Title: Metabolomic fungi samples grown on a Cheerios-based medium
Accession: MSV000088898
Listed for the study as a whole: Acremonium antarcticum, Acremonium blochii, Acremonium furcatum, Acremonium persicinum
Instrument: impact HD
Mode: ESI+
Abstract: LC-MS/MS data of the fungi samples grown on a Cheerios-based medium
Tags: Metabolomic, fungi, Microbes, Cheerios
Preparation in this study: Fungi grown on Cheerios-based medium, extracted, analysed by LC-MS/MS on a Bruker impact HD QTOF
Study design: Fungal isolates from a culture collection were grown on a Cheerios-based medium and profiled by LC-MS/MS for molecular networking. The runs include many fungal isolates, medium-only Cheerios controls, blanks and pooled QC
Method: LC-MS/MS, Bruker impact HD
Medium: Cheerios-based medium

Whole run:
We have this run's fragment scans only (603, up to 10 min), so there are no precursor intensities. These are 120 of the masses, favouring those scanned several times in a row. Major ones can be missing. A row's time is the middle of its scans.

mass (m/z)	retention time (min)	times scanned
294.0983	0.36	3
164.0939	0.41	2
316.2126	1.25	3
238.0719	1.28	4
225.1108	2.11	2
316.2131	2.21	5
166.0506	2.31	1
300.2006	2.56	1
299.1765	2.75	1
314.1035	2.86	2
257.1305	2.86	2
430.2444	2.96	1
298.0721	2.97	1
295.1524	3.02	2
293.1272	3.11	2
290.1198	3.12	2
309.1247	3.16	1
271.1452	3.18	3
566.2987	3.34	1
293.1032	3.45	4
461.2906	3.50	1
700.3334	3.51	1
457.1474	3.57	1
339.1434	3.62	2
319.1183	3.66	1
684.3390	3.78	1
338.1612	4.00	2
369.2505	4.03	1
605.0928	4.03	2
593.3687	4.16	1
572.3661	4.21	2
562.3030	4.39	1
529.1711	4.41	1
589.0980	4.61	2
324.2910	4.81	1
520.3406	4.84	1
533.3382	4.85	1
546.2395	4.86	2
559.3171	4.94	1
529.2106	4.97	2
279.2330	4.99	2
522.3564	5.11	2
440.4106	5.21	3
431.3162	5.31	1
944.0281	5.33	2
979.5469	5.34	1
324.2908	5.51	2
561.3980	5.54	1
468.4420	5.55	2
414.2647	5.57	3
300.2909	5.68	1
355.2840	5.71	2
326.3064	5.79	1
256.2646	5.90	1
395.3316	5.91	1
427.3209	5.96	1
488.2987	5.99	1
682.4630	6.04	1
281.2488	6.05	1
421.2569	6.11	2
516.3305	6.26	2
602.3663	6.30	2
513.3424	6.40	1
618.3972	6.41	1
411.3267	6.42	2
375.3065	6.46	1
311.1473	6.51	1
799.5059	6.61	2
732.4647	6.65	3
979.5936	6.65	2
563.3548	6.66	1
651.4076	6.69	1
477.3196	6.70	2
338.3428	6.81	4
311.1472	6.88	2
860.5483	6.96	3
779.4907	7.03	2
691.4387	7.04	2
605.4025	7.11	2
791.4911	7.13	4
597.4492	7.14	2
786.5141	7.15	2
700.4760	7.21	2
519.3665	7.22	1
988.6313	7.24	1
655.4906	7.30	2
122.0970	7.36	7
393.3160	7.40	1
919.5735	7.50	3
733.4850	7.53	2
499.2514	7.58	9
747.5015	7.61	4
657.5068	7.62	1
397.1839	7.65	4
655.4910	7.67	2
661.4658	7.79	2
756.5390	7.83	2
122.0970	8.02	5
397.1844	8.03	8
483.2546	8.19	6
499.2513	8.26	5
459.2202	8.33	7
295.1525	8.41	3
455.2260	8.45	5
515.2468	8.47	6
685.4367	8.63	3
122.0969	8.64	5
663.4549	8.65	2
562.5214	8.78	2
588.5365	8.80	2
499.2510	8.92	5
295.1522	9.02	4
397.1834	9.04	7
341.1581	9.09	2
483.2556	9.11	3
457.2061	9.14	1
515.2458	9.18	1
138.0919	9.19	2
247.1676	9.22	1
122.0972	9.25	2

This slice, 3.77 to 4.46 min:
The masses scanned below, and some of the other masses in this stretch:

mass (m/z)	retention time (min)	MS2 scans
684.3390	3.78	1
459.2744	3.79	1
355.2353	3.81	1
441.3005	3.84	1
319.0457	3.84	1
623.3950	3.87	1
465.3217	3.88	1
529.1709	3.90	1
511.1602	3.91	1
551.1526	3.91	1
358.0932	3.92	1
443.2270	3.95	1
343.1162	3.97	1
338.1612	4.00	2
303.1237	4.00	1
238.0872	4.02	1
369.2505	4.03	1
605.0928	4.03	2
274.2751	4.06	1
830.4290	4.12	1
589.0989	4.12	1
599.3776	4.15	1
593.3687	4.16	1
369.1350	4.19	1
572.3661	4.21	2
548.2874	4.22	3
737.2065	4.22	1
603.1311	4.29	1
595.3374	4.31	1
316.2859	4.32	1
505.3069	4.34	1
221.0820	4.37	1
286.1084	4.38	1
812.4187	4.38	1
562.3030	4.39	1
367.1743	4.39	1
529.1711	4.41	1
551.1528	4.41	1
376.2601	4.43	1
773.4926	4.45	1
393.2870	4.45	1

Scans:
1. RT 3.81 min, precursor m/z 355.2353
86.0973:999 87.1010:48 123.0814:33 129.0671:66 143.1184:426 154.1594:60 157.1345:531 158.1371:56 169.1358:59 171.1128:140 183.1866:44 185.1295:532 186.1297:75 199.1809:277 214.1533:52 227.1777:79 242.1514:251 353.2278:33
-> Ion C17H31N4O4+, likely [M+H]+ of C17H30N4O4; structure open. Likely class: Carboxylic acids and derivatives.
Annotated peaks: 86.0973 = C5H12N+ | 129.0671 = C5H9N2O2+ | 143.1184 = C7H15N2O+ | 154.1594 = C10H20N+ | 157.1345 = C8H17N2O+ | 171.1128 = C8H15N2O2+ | 183.1866 = C11H23N2+ | 185.1295 = C9H17N2O2+ | 186.1297 = C13H16N+ | 199.1809 = C11H23N2O+ | 227.1777 = C12H23N2O2+ | 242.1514 = C11H20N3O3+

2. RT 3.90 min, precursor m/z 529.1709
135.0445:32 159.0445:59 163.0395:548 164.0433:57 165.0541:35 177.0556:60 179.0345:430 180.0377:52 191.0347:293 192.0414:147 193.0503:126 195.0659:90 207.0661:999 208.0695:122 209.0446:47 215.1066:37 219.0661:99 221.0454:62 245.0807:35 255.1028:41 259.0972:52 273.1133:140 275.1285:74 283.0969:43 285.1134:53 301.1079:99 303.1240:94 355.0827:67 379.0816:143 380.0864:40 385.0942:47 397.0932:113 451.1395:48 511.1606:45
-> [M+H]+ of C27H28O11; best candidate, uncertain: COc1c(C)c2c(c(O)c1CC=C(C)CCC(=O)OC1c3cc(O)cc(O)c3C(=O)OC1(C)O)C(=O)OC2.
Ranked candidates for C27H28O11 [M+H]+: COc1c(C)c2c(c(O)c1CC=C(C)CCC(=O)OC1c3cc(O)cc(O)c3C(=O)OC1(C)O)C(=O)OC2 0.67 | something else 0.33
Annotated peaks: 159.0445 = C10H7O2+ | 163.0395 = C9H7O3+ | 177.0556 = C10H9O3+ | 179.0345 = C9H7O4+ | 191.0347 = C10H7O4+ | 193.0503 = C10H9O4+ | 195.0659 = C10H11O4+ | 207.0661 = C11H11O4+ | 209.0446 = C10H9O5+ | 219.0661 = C12H11O4+ | 221.0454 = C11H9O5+ | 255.1028 = C16H15O3+ | 259.0972 = C15H15O4+ | 273.1133 = C16H17O4+ | 275.1285 = C16H19O4+ | 283.0969 = C17H15O4+ | 285.1134 = C17H17O4+ | 301.1079 = C17H17O5+ | 303.1240 = C17H19O5+ | 355.0827 = C19H15O7+ | 379.0816 = C21H15O7+ | 385.0942 = C20H17O8+ | 397.0932 = C21H17O8+ | 451.1395 = C25H23O8+ | 511.1606 = C27H27O10+

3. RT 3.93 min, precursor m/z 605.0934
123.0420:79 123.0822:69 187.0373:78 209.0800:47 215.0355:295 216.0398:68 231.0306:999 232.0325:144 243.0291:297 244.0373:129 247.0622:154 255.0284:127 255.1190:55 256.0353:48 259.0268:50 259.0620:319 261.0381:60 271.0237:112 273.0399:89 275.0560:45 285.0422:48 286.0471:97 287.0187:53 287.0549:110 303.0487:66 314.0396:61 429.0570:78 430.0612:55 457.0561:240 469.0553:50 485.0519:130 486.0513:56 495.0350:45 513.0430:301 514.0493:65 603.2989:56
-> Ion C30H21O14+, likely [M+H]+ of C30H20O14; structure open. Likely class: Naphthopyrans.
Annotated peaks: 215.0355 = C12H7O4+ | 231.0306 = C12H7O5+ | 243.0291 = C13H7O5+ | 244.0373 = C13H8O5+• | 247.0622 = C13H11O5+ | 255.1190 = C20H15+ | 259.0268 = C13H7O6+ | 259.0620 = C14H11O5+ | 273.0399 = C14H9O6+ | 275.0560 = C14H11O6+ | 285.0422 = C15H9O6+ | 287.0549 = C15H11O6+ | 457.0561 = C25H13O9+

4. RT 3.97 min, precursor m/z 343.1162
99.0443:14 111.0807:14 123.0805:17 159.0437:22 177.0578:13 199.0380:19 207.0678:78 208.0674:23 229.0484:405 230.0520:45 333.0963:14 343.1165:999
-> [M+Na]+ of C17H20O6; best candidate, uncertain: mycophenolic acid, COc1c(C)c2c(c(O)c1CC=C(C)CCC(=O)O)C(=O)OC2. Likely class: Isocoumarans.
Ranked candidates for C17H20O6 [M+Na]+: mycophenolic acid, COc1c(C)c2c(c(O)c1CC=C(C)CCC(=O)O)C(=O)OC2 0.56 | COc1c(C)c2c(c(O)c1CCC1(C)CCC(=O)O1)C(=O)OC2 0.13 | COc1c(C)c2c(c(O)c1CC=C(C)CCC(=O)O)CC(=O)O2 0.08 | COc1c(C)c2c(c3c1CCC(C)(CCC(=O)O)O3)C(=O)OC2 0.04 | something else 0.19
Annotated peaks: 123.0805 = C8H11O+ | 159.0437 = C8H8NaO2+ | 199.0380 = C10H8NaO3+ | 207.0678 = C11H11O4+ | 229.0484 = C11H10NaO4+ | 343.1165 = C17H20NaO6+ (precursor)

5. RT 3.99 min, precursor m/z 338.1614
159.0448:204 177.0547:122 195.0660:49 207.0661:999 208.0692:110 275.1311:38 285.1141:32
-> Appears at about the same time as scan 4, and together they fit one molecule, C17H20O6, as [M+Na]+ there and [M+NH4]+ here. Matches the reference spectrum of mycophenolic acid. Formula C17H20O6, ion [M+NH4]+, structure c1(O)c(CC=C(C)CCC(=O)O)c(OC)c(C)c2c1C(=O)OC2. (Isocoumarans).
Annotated peaks: 159.0448 = C10H7O2+ | 177.0547 = C10H9O3+ | 195.0660 = C10H11O4+ | 207.0661 = C11H11O4+ | 275.1311 = C16H19O4+ | 285.1141 = C17H17O4+

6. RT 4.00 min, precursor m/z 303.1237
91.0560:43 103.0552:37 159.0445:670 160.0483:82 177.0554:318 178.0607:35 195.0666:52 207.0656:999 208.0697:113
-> Appears at about the same time as scan 5, and together they fit one molecule, C17H20O6, as [M+NH4]+ there and [M+H-H2O]+ here. The ion is then C17H19O5+.
Annotated peaks: 159.0445 = C10H7O2+ | 177.0554 = C10H9O3+ | 195.0666 = C10H11O4+ | 207.0656 = C11H11O4+

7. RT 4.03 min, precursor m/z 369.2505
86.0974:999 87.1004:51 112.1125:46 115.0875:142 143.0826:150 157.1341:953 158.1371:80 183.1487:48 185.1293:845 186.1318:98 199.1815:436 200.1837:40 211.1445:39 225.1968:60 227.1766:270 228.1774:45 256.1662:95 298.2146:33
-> The ion is C18H33N4O4+. Likely class: Carboxylic acids and derivatives.
Annotated peaks: 86.0974 = C5H12N+ | 112.1125 = C7H14N+ | 115.0875 = C5H11N2O+ | 143.0826 = C6H11N2O2+ | 157.1341 = C8H17N2O+ | 185.1293 = C9H17N2O2+ | 199.1815 = C11H23N2O+ | 225.1968 = C13H25N2O+ | 227.1766 = C12H23N2O2+ | 256.1662 = C12H22N3O3+

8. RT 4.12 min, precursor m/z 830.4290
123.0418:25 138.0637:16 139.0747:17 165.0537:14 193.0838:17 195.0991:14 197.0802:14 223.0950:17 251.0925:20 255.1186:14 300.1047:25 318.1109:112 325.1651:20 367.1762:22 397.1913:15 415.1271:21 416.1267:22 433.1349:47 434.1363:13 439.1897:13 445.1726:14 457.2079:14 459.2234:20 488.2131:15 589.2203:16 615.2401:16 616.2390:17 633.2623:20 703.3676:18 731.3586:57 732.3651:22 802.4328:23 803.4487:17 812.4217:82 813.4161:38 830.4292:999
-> Precursor loses H2O to 812.4217, CO to 802.4328.

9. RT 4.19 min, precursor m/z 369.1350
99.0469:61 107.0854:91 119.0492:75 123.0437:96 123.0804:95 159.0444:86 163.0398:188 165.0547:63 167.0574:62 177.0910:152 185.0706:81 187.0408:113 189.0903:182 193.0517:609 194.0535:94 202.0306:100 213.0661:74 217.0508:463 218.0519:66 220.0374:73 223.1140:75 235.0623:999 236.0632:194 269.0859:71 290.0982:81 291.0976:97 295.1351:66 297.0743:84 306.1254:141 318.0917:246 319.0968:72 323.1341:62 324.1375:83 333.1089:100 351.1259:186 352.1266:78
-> Ion C21H21O6+, likely [M+H]+ of C21H20O6; structure open.
Annotated peaks: 107.0854 = C8H11+ | 119.0492 = C8H7O+ | 123.0804 = C8H11O+ | 159.0444 = C10H7O2+ | 163.0398 = C9H7O3+ | 165.0547 = C9H9O3+ | 177.0910 = C11H13O2+ | 187.0408 = C11H7O3+ | 193.0517 = C10H9O4+ | 217.0508 = C12H9O4+ | 223.1140 = C16H15O+ | 235.0623 = C12H11O5+ | 295.1351 = C19H19O3+ | 306.1254 = C20H18O3+• | 318.0917 = C20H14O4+• | 351.1259 = C21H19O5+

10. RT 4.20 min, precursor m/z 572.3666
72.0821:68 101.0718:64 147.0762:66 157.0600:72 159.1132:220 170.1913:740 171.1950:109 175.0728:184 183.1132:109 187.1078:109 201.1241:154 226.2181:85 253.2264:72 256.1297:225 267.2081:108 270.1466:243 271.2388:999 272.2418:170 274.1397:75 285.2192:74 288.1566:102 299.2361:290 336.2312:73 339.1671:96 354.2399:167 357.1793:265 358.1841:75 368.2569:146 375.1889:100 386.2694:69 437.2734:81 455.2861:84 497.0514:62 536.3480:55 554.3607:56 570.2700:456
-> Ion C27H50N5O8+, likely [M+H]+ of C27H49N5O8; structure open.
Annotated peaks: 72.0821 = C4H10N+ | 101.0718 = C4H9N2O+ | 159.1132 = C7H15N2O2+ | 170.1913 = C11H24N+ | 175.0728 = C6H11N2O4+ | 183.1132 = C9H15N2O2+ | 201.1241 = C9H17N2O3+ | 226.2181 = C14H28NO+ | 256.1297 = C11H18N3O4+ | 267.2081 = C15H27N2O2+ | 270.1466 = C12H20N3O4+ | 271.2388 = C15H31N2O2+ | 274.1397 = C11H20N3O5+ | 285.2192 = C15H29N2O3+ | 288.1566 = C12H22N3O5+ | 299.2361 = C16H31N2O3+ | 336.2312 = C18H30N3O3+ | 339.1671 = C15H23N4O5+ | 354.2399 = C18H32N3O4+ | 357.1793 = C15H25N4O6+ | 368.2569 = C19H34N3O4+ | 375.1889 = C15H27N4O7+ | 455.2861 = C22H39N4O6+ | 536.3480 = C27H46N5O6+ | 554.3607 = C27H48N5O7+

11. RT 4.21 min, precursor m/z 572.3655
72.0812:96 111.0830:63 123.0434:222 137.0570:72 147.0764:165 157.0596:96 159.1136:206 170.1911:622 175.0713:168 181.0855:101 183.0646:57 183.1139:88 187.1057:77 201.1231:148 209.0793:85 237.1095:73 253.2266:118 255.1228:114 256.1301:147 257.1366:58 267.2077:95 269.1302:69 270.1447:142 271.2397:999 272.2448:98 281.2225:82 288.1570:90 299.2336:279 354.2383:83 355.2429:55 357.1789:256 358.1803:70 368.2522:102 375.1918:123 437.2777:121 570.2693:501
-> Ion C27H50N5O8+, likely [M+H]+ of C27H49N5O8; structure open.
Annotated peaks: 72.0812 = C4H10N+ | 137.0570 = C3H9N2O4+ | 159.1136 = C7H15N2O2+ | 170.1911 = C11H24N+ | 181.0855 = C8H11N3O2+• | 183.1139 = C9H15N2O2+ | 237.1095 = C8H17N2O6+ | 256.1301 = C11H18N3O4+ | 257.1366 = C8H21N2O7+ | 267.2077 = C15H27N2O2+ | 269.1302 = C16H17N2O2+ | 270.1447 = C12H20N3O4+ | 271.2397 = C15H31N2O2+ | 288.1570 = C12H22N3O5+ | 299.2336 = C16H31N2O3+ | 357.1789 = C15H25N4O6+ | 368.2522 = C14H34N5O6+ | 437.2777 = C22H37N4O5+

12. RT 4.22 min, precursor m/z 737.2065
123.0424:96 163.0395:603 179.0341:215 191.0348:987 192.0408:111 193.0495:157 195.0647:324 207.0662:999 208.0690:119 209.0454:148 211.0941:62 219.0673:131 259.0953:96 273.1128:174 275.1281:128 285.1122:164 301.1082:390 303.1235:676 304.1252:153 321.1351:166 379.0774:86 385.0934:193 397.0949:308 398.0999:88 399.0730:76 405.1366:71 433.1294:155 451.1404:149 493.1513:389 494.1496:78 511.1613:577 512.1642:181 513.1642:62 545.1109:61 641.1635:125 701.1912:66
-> Ranked ion formulas (unconfirmed): C44H33O11+, score 0.20; C35H38NaO16+, score 0.13; C37H37O16+, score 0.09.

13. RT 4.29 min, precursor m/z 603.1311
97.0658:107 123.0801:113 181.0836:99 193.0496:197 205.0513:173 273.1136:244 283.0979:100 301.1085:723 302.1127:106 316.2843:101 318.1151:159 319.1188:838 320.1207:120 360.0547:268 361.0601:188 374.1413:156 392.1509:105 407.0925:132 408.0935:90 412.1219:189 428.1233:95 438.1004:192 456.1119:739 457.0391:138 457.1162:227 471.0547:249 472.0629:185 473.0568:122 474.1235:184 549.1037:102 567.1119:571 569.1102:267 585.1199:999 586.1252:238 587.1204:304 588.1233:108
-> Precursor loses H2O to 585.1199, 2 H2O to 567.1119, 3 H2O to 549.1037. Fragments with one fitting formula: 97.0658 C6H9O+.

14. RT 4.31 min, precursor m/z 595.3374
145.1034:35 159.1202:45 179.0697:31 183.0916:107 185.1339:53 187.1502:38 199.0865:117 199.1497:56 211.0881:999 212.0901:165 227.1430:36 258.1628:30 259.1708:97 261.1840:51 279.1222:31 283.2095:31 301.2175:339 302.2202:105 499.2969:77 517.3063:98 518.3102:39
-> The ion is C34H47N2O7+.
Annotated peaks: 183.0916 = C12H11N2+ | 185.1339 = C14H17+ | 199.0865 = C12H11N2O+ | 199.1497 = C15H19+ | 211.0881 = C13H11N2O+ | 259.1708 = C17H23O2+ | 261.1840 = C12H25N2O4+ | 301.2175 = C20H29O2+ | 499.2969 = C32H39N2O3+

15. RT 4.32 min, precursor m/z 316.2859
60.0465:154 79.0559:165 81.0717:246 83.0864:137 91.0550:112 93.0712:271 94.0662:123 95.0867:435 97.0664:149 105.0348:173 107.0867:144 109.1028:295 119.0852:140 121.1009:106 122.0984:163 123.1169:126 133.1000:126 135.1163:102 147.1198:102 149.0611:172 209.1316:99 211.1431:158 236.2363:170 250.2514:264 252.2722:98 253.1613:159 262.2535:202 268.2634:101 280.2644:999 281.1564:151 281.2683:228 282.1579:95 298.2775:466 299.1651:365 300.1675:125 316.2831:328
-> The ion is C18H38NO3+.
Annotated peaks: 83.0864 = C6H11+ | 91.0550 = C7H7+ | 93.0712 = C7H9+ | 94.0662 = C6H8N+ | 95.0867 = C7H11+ | 97.0664 = C6H9O+ | 107.0867 = C8H11+ | 109.1028 = C8H13+ | 119.0852 = C9H11+ | 121.1009 = C9H13+ | 123.1169 = C9H15+ | 262.2535 = C18H32N+ | 268.2634 = C17H34NO+ | 280.2644 = C18H34NO+ | 298.2775 = C18H36NO2+ | 316.2831 = C18H38NO3+ (precursor)

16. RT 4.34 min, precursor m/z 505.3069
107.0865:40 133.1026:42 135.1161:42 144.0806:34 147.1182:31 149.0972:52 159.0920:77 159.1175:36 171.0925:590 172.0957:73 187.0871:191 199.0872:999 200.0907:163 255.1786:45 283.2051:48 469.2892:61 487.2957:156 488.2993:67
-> Ion C31H41N2O4+, likely [M+H]+ of C31H40N2O4; structure open.
Annotated peaks: 107.0865 = C8H11+ | 133.1026 = C10H13+ | 149.0972 = C10H13O+ | 159.0920 = C10H11N2+ | 171.0925 = C11H11N2+ | 187.0871 = C11H11N2O+ | 199.0872 = C12H11N2O+ | 283.2051 = C15H27N2O3+ | 469.2892 = C31H37N2O2+ | 487.2957 = C31H39N2O3+

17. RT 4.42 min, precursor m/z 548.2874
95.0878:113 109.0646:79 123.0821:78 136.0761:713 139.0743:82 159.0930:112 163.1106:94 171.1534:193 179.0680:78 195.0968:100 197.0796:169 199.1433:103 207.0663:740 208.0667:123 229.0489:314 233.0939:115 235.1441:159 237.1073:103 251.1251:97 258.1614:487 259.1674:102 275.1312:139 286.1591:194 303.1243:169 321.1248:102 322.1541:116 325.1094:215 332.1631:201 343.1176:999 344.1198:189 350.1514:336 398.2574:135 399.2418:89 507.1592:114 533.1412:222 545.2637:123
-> Fragments with one fitting formula: 123.0821 C8H11O+.

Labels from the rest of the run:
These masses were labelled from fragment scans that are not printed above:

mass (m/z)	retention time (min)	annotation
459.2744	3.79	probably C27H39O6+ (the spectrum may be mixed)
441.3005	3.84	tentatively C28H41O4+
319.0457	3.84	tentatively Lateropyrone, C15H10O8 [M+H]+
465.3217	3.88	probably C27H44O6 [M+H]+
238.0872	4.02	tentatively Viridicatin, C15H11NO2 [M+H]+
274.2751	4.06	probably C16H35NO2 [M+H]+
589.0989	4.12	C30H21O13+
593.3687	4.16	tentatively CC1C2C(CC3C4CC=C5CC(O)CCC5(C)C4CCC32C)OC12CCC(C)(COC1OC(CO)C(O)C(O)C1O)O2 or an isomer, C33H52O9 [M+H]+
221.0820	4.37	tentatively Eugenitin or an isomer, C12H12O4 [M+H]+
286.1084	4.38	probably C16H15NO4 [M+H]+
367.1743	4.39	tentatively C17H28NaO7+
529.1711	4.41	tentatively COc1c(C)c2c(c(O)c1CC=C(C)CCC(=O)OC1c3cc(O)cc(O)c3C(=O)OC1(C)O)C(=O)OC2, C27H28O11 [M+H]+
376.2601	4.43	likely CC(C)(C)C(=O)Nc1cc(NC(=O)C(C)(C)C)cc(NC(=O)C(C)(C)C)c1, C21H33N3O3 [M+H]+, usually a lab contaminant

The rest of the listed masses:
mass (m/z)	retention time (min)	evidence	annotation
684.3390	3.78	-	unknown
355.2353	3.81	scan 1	probably C17H30N4O4 [M+H]+
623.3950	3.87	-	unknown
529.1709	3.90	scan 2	tentatively COc1c(C)c2c(c(O)c1CC=C(C)CCC(=O)OC1c3cc(O)cc(O)c3C(=O)OC1(C)O)C(=O)OC2, C27H28O11 [M+H]+
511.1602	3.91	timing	probably [M+H-H2O]+ of the molecule that gives 529.1709 (C27H28O11)
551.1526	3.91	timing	probably [M+Na]+ of the molecule that gives 529.1709 (C27H28O11)
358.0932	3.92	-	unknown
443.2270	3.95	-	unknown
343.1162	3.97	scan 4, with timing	probably [M+Na]+ of the molecule that gives 338.1612 (putatively mycophenolic acid)
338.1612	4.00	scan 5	putatively mycophenolic acid, C17H20O6 [M+NH4]+
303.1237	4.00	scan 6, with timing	probably [M+H-H2O]+ of the molecule that gives 338.1612 (putatively mycophenolic acid)
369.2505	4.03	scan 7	C18H33N4O4+
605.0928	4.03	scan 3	probably C30H20O14 [M+H]+
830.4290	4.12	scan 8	unknown
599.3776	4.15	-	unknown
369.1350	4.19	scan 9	probably C21H20O6 [M+H]+
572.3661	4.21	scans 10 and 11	probably C27H49N5O8 [M+H]+
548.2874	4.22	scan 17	unknown
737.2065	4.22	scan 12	unknown
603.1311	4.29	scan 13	unknown
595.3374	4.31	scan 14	C34H47N2O7+
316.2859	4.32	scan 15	C18H38NO3+
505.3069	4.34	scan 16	probably C31H40N2O4 [M+H]+
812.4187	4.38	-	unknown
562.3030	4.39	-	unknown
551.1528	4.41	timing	probably [M+Na]+ of the molecule that gives 529.1711 (C27H28O11)
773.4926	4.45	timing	probably [2M+Na]+ of the molecule that gives 376.2601 (C21H33N3O3), usually a lab contaminant
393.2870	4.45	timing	probably [M+NH4]+ of the molecule that gives 376.2601 (C21H33N3O3), usually a lab contaminant

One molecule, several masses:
- At 3.90 min, 3 masses probably come from one molecule, tentatively COc1c(C)c2c(c(O)c1CC=C(C)CCC(=O)OC1c3cc(O)cc(O)c3C(=O)OC1(C)O)C(=O)OC2 (C27H28O11): 529.1709 [M+H]+, 551.1526 [M+Na]+ and 511.1602 [M+H-H2O]+.
- At 4.00 min, 3 masses probably come from one molecule, putatively mycophenolic acid (C17H20O6): 338.1612 [M+NH4]+, 343.1162 [M+Na]+ and 303.1237 [M+H-H2O]+.
- At 4.41 min, 2 masses probably come from one molecule, tentatively COc1c(C)c2c(c(O)c1CC=C(C)CCC(=O)OC1c3cc(O)cc(O)c3C(=O)OC1(C)O)C(=O)OC2 (C27H28O11): 529.1711 [M+H]+ and 551.1528 [M+Na]+.
- At 4.43 min, 3 masses probably come from one molecule, likely CC(C)(C)C(=O)Nc1cc(NC(=O)C(C)(C)C)cc(NC(=O)C(C)(C)C)c1 (C21H33N3O3), usually a lab contaminant: 376.2601 [M+H]+, 393.2870 [M+NH4]+ and 773.4926 [2M+Na]+.